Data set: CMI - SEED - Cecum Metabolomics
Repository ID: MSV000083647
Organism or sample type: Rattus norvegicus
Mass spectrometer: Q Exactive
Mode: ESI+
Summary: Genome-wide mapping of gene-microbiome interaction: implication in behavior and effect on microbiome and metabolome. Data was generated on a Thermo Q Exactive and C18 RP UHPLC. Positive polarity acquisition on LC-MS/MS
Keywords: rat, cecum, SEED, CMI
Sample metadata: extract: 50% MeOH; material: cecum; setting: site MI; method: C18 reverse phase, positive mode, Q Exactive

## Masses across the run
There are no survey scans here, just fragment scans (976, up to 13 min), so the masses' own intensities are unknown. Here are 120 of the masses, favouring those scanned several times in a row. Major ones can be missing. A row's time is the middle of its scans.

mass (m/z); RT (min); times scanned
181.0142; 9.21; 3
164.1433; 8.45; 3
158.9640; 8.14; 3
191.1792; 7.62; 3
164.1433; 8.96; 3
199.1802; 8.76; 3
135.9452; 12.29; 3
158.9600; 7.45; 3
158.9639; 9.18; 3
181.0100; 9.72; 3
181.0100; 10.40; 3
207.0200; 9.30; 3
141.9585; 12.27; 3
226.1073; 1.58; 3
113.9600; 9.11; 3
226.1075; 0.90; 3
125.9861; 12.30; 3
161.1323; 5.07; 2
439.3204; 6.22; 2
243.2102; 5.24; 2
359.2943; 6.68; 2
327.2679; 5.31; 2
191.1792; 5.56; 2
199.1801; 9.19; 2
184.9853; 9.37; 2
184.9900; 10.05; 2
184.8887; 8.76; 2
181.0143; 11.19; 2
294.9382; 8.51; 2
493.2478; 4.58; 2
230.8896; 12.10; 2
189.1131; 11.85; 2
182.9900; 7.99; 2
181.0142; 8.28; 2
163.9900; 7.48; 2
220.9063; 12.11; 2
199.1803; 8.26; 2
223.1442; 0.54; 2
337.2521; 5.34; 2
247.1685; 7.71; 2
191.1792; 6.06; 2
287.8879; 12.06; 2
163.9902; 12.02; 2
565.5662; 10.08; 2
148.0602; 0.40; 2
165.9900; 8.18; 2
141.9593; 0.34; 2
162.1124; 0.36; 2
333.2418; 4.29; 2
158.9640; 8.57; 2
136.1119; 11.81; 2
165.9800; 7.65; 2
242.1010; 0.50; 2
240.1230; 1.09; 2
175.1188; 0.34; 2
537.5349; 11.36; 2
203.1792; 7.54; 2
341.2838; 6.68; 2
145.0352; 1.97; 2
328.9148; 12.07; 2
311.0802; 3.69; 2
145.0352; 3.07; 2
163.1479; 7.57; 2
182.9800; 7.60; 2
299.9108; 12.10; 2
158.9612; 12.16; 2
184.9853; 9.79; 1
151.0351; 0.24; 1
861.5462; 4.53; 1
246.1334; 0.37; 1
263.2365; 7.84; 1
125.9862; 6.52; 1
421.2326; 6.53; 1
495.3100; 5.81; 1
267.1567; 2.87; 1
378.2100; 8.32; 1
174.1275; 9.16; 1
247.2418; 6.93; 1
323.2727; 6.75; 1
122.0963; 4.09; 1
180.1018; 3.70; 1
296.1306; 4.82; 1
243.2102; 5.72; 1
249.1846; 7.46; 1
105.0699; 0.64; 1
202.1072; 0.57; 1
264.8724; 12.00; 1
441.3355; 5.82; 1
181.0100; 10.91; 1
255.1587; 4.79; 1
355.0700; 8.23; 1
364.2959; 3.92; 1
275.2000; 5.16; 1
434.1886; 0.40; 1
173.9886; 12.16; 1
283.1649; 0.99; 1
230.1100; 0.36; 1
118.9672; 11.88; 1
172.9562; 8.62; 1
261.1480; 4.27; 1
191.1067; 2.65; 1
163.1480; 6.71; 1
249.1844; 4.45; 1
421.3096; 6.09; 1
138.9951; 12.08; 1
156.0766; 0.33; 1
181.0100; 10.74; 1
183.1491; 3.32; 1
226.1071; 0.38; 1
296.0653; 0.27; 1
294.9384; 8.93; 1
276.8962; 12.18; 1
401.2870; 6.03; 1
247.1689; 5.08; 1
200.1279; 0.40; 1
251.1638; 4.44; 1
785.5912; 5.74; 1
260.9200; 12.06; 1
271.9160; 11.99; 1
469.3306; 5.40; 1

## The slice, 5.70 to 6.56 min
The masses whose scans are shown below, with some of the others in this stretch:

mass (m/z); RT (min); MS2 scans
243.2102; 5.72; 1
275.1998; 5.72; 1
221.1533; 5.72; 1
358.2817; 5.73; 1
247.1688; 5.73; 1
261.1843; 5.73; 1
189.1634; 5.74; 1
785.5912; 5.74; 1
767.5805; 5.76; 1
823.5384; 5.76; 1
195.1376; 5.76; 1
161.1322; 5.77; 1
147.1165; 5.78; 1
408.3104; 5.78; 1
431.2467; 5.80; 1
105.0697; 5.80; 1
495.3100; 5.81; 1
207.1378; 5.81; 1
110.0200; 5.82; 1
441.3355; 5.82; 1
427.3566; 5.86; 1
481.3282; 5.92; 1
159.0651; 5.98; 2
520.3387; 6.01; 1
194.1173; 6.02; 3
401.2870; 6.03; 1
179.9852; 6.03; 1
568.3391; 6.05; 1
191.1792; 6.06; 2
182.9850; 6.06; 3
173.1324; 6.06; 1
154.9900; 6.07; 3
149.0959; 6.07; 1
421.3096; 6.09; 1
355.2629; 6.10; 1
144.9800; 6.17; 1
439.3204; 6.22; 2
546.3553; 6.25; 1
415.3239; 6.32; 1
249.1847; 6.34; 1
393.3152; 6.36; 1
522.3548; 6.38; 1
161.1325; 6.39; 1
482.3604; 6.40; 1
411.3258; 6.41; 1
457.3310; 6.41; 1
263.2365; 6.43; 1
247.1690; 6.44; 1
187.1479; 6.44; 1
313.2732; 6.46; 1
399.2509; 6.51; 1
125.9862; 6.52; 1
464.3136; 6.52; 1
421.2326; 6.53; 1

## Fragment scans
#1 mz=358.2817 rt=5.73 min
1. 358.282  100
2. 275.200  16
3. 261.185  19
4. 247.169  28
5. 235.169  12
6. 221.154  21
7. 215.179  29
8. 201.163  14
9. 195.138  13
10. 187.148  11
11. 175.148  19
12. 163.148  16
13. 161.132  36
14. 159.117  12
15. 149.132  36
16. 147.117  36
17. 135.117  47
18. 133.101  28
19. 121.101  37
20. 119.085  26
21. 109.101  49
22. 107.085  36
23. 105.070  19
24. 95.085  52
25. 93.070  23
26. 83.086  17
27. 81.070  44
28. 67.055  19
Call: By mass alone: 163.148 C12H19+, 161.132 C12H17+, 149.132 C11H17+, 147.117 C11H15+, 135.117 C10H15+, 133.101 C10H13+, 121.101 C9H13+, 119.085 C9H11+, 109.101 C8H13+, 107.085 C8H11+, 105.070 C8H9+, 95.085 C7H11+, 93.070 C7H9+, 83.086 C6H11+, 81.070 C6H9+, 67.055 C5H7+.

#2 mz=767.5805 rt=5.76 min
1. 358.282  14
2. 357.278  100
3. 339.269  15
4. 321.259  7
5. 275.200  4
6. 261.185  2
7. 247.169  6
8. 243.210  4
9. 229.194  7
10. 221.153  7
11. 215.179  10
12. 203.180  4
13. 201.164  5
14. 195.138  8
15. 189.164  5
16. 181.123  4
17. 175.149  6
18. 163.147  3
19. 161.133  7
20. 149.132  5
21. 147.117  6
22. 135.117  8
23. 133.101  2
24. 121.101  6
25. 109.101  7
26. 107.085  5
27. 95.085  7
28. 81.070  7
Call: [M+H]+ of C48H78O7; a weak lead is CC(CCC(=O)OC1CCC2(C)C(CCC3C2CC(O)C2(C)C(C(C)CCC(=O)O)CCC32)C1)C1CCC2C3CCC4CC(O)CCC4(C)C3CC(O)C12C or something close to it. (p = 0.51).
Fragment ions:
- 357.278 C24H37O2+
- 339.269 C24H35O+
- 247.169 C16H23O2+
- 243.210 C18H27+
- 229.194 C17H25+
- 221.153 C14H21O2+
- 215.179 C16H23+
- 203.180 C15H23+
- 201.164 C15H21+
- 195.138 C12H19O2+
- 189.164 C14H21+
- 181.123 C11H17O2+
- 175.149 C13H19+
- 161.133 C12H17+
- 149.132 C11H17+
- 147.117 C11H15+
- 135.117 C10H15+
- 121.101 C9H13+
- 109.101 C8H13+
- 107.085 C8H11+
- 95.085 C7H11+
- 81.070 C6H9+

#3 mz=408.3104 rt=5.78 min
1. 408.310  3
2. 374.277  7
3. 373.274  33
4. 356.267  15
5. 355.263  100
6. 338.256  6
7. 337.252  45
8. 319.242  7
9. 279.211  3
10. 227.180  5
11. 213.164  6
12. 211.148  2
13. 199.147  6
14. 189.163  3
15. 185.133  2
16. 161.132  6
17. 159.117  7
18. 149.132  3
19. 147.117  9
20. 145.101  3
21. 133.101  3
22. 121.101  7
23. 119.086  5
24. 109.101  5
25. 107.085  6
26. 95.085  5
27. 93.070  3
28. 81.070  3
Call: [M+NH4]+ of C24H38O4; a weak lead is 7alpha-hydroxy-3-oxo-5beta-cholan-24-oate, CC(CCC(=O)O)C1CCC2C3C(O)CC4CC(=O)CCC4(C)C3CCC12C or something close to it. (p = 0.68).
Fragment ions:
- 408.310 C24H42NO4+ precursor
- 373.274 C24H37O3+ (H2O + NH3 lost)
- 355.263 C24H35O2+ (2 H2O + NH3 lost)
- 337.252 C24H33O+
- 319.242 C24H31+
- 213.164 C16H21+
- 199.147 C15H19+
- 161.132 C12H17+
- 159.117 C12H15+
- 147.117 C11H15+
- 121.101 C9H13+
- 119.086 C9H11+
- 109.101 C8H13+
- 107.085 C8H11+
- 95.085 C7H11+

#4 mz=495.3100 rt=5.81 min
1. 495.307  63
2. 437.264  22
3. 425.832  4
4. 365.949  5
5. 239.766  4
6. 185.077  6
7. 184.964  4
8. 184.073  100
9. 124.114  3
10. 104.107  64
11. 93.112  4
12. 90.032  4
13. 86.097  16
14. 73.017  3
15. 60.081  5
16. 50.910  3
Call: By mass alone: 104.107 C5H14NO+, 86.097 C5H12N+.

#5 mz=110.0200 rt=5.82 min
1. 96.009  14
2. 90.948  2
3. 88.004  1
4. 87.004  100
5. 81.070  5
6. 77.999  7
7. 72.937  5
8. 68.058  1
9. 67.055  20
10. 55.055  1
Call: Unknown.

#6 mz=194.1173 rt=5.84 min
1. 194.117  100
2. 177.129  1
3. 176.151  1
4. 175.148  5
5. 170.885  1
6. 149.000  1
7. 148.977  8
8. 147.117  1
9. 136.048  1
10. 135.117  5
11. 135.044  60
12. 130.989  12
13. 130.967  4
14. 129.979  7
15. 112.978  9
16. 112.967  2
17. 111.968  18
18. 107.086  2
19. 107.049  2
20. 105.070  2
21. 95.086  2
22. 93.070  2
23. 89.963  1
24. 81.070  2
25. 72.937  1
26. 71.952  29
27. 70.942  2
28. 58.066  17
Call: Ion C11H16NO2+, likely [M]+ of C11H16NO2; structure open.

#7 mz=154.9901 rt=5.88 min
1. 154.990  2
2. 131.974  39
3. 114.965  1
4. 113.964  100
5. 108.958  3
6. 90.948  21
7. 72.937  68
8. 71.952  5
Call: Likely inorganic or metal-containing ion. (p = 0.80)

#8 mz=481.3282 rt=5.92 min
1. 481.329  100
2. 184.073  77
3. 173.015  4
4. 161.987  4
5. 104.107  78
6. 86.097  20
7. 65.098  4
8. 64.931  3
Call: By mass alone: 104.107 C5H14NO+, 86.097 C5H12N+.

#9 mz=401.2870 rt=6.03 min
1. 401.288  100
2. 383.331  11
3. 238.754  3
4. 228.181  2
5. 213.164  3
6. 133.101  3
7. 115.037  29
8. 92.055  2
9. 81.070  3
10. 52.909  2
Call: Ion C20H42NaO6+, likely [M+Na]+ of C20H42O6; structure open. This scan alone may not settle the call. (p = 0.80).
Fragment ions:
- 401.288 C20H42NaO6+ precursor
- 213.164 C16H21+
- 133.101 C10H13+
- 115.037 C3H8NaO3+
- 81.070 C6H9+

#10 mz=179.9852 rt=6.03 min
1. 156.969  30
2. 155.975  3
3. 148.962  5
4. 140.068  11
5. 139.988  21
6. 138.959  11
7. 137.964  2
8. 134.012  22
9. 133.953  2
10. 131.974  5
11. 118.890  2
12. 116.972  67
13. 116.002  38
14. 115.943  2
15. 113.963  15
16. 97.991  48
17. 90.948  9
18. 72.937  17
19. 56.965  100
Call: Likely inorganic or metal-containing ion. (p = 0.80)

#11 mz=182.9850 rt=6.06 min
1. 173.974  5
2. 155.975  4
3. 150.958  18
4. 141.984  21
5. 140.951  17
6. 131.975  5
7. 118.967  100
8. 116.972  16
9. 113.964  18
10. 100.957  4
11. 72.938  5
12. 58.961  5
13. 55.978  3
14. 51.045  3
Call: Likely inorganic or metal-containing ion. (p = 0.80)

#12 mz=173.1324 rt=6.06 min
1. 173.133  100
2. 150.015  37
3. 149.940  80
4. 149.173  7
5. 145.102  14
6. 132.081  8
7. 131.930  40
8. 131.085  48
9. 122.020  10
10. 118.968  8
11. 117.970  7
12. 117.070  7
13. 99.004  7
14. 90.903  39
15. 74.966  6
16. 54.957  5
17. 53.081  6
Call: Ion formula probably C13H17+. Much of the strong signal is not assigned to this ion.

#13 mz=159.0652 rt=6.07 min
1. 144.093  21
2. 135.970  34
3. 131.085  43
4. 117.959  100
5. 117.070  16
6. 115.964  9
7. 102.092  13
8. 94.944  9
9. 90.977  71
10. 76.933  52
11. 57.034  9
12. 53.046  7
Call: Likely inorganic or metal-containing ion. This scan alone may not settle the call. (p = 0.78)

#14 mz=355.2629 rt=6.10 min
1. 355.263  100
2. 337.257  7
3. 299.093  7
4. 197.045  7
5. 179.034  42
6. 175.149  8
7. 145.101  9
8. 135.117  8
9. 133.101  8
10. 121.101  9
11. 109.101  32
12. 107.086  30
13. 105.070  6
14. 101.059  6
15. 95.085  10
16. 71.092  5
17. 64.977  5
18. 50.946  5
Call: Composition C24H35O2+; not identified further. (p = 1.00).
Fragment ions:
- 355.263 C24H35O2+ precursor
- 145.101 C11H13+
- 135.117 C10H15+
- 133.101 C10H13+
- 121.101 C9H13+
- 109.101 C8H13+
- 107.086 C8H11+
- 105.070 C8H9+
- 101.059 C5H9O2+
- 95.085 C7H11+

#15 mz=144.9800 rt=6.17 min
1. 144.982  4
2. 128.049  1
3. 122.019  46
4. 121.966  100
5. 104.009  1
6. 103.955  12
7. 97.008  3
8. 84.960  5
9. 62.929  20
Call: Likely inorganic or metal-containing ion. (p = 0.80)

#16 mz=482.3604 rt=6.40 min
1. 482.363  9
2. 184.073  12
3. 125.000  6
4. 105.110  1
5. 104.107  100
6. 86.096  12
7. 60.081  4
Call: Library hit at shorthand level: LPC O-16:0 | C24H52NO6P | [M+H]+.
Fragment ions:
- 482.363 C24H53NO6P+ precursor
- 184.073 C5H15NO4P+
- 125.000 C2H6O4P+
- 104.107 C5H14NO+
- 86.096 C5H12N+
- 60.081 C3H10N+

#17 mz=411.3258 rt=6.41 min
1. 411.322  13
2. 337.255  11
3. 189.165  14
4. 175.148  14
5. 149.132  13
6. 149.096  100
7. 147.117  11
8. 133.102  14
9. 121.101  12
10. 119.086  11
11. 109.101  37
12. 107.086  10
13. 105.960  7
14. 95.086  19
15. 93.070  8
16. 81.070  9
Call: Composition C28H43O2+; not identified further. (p = 0.99).
Fragment ions:
- 411.322 C28H43O2+ precursor
- 189.165 C14H21+
- 175.148 C13H19+
- 149.132 C11H17+
- 149.096 C10H13O+
- 147.117 C11H15+
- 133.102 C10H13+
- 121.101 C9H13+
- 119.086 C9H11+
- 109.101 C8H13+
- 107.086 C8H11+
- 95.086 C7H11+
- 93.070 C7H9+
- 81.070 C6H9+

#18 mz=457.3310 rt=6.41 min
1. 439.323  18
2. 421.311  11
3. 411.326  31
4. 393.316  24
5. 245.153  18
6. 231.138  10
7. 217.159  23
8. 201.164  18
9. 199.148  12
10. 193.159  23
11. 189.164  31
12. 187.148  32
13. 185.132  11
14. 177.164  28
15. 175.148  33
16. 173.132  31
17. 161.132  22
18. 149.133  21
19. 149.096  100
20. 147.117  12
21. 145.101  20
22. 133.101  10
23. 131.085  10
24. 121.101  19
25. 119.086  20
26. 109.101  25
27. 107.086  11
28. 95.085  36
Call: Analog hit: Betulonic acid | C=C(C)C1CCC2(C(=O)O)CCC3(C)C(CCC4C5(C)CCC(=O)C(C)(C)C5CCC43C)C12 | [M+H]+ | delta +1.9793 | +O -CH2. Ion C29H45O4+, neutral C29H44O4. Treat the relationship as a lead only.
Fragment ions:
- 411.326 C28H43O2+ (CH2O2 lost)
- 393.316 C28H41O+ (CH2O2 + H2O lost)
- 217.159 C15H21O+
- 201.164 C15H21+
- 193.159 C13H21O+
- 189.164 C14H21+
- 187.148 C14H19+
- 185.132 C14H17+
- 177.164 C13H21+
- 175.148 C13H19+
- 173.132 C13H17+
- 161.132 C12H17+
- 149.133 C11H17+
- 149.096 C10H13O+
- 147.117 C11H15+
- 145.101 C11H13+
- 133.101 C10H13+
- 131.085 C10H11+
- 121.101 C9H13+
- 119.086 C9H11+
- 109.101 C8H13+
- 107.086 C8H11+
- 95.085 C7H11+

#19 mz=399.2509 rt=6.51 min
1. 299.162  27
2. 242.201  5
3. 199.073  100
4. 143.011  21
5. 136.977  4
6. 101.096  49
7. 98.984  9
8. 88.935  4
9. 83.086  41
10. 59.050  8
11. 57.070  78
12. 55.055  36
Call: Best structure, with high confidence: Tri(butoxyethyl)phosphate, CCCCOCCOP(=O)(OCCOCCCC)OCCOCCCC (C18H39O7P, [M+H]+). (p = 0.97).
Structure candidates for C18H39O7P [M+H]+, most likely first:
- Tri(butoxyethyl)phosphate, CCCCOCCOP(=O)(OCCOCCCC)OCCOCCCC: 0.97
- something else: 0.03
Fragment ions:
- 299.162 C12H28O6P+ (*OP(=O)(OCCOCCCC)OCCOCCCC)
- 199.073 C6H16O5P+
- 143.011 C2H8O5P+
- 101.096 C6H13O+ (*CCOCCCC)
- 98.984 H4O4P+
- 83.086 C6H11+
- 59.050 C3H7O+
- 57.070 C4H9+ (*CCCC)
- 55.055 C4H7+

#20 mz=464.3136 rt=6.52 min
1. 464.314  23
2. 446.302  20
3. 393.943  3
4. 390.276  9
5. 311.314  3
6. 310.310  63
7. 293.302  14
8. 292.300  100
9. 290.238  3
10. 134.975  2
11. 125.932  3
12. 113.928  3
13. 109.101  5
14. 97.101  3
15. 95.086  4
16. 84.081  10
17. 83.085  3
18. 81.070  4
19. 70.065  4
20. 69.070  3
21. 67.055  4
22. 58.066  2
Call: Ion C23H47NO6P+, likely [M+H]+ of C23H46NO6P; structure open. (p = 0.97).
Structure candidates for C23H46NO6P [M+H]+, most likely first:
- CCCCCC=CCC=CCCCCCCCCNCCOP(=O)(O)OCC(O)CO (in silico): 0.13
- something else: 0.87
Fragment ions:
- 464.314 C23H47NO6P+ precursor
- 446.302 C23H45NO5P+ (H2O lost)
- 390.276 C20H41NO4P+ (C3H6O2 lost)
- 310.310 C20H40NO+ (C3H7O5P lost)
- 292.300 C20H38N+ (C3H9O6P lost)
- 109.101 C8H13+
- 84.081 C5H10N+
- 81.070 C6H9+
- 70.065 C4H8N+

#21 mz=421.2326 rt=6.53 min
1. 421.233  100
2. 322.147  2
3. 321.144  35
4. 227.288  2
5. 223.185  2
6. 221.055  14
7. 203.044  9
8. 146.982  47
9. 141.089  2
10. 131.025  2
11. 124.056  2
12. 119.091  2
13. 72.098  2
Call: Appears at about the same time as scan 19, and the two masses fit one molecule, C18H39O7P, as [M+H]+ there and [M+Na]+ here. The ion is then C18H39NaO7P+.
Structure candidates for C18H39O7P [M+Na]+, most likely first:
- Tri(butoxyethyl)phosphate, CCCCOCCOP(=O)(OCCOCCCC)OCCOCCCC: 0.17
- something else: 0.83
Fragment ions:
- 421.233 C18H39NaO7P+ precursor
- 321.144 C12H27NaO6P+ (C6H12O lost)
- 221.055 C6H15NaO5P+
- 203.044 C6H13NaO4P+
- 146.982 C2H5NaO4P+
- 141.089 C6H14NaO2+

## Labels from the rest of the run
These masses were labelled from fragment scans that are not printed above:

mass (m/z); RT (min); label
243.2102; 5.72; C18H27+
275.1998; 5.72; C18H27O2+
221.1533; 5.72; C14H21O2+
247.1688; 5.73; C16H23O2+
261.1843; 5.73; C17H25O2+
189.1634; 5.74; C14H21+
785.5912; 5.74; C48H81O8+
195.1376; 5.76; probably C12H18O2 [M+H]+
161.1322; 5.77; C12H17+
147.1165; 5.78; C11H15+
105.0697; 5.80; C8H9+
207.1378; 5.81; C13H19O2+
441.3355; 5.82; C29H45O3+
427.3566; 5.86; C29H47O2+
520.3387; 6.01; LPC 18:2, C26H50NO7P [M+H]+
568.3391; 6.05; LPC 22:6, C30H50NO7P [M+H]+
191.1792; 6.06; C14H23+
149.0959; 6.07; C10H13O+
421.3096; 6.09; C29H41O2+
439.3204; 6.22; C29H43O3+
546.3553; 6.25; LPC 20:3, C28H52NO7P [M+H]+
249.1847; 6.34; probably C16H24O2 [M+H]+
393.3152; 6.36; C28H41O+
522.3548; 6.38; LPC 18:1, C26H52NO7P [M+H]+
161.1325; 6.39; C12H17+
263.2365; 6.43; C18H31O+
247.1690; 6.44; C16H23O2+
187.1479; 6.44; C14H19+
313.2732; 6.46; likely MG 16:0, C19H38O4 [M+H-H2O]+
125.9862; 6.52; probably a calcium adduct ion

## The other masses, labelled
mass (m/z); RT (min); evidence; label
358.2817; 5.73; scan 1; no label
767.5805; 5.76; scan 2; tentatively CC(CCC(=O)OC1CCC2(C)C(CCC3C2CC(O)C2(C)C(C(C)CCC(=O)O)CCC32)C1)C1CCC2C3CCC4CC(O)CCC4(C)C3CC(O)C12C or an isomer, C48H78O7 [M+H]+
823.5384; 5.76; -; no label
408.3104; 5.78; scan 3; tentatively 7alpha-hydroxy-3-oxo-5beta-cholan-24-oate or an isomer, C24H38O4 [M+NH4]+
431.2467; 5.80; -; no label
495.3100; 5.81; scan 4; no label
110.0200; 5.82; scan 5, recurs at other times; no label (perhaps background, or a peak's tail)
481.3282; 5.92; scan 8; no label
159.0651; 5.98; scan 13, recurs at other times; probably an inorganic or metal-containing ion (perhaps background, or a peak's tail)
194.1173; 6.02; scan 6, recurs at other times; probably C11H16NO2 [M]+ (perhaps background, or a peak's tail)
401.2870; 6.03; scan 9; probably C20H42O6 [M+Na]+
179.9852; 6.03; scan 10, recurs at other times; probably an inorganic or metal-containing ion (perhaps background, or a peak's tail)
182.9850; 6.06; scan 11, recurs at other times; probably an inorganic or metal-containing ion (perhaps background, or a peak's tail)
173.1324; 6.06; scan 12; tentatively C13H17+ (the spectrum may be mixed)
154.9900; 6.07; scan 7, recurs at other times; probably an inorganic or metal-containing ion (perhaps background, or a peak's tail)
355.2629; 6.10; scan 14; C24H35O2+
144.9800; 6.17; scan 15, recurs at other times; probably an inorganic or metal-containing ion (perhaps background, or a peak's tail)
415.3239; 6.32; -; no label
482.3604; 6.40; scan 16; putatively LPC O-16:0, C24H52NO6P [M+H]+
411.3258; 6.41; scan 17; C28H43O2+
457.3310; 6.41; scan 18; probably C29H44O4 [M+H]+
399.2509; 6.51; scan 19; Tri(butoxyethyl)phosphate, C18H39O7P [M+H]+, usually a lab contaminant
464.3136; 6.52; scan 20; probably C23H46NO6P [M+H]+
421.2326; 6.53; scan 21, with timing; probably [M+Na]+ of the molecule that gives 399.2509 (Tri(butoxyethyl)phosphate), usually a lab contaminant

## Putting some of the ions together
- At 6.51 min, 2 masses probably come from one molecule, Tri(butoxyethyl)phosphate (C18H39O7P), usually a lab contaminant: 399.2509 [M+H]+ and 421.2326 [M+Na]+.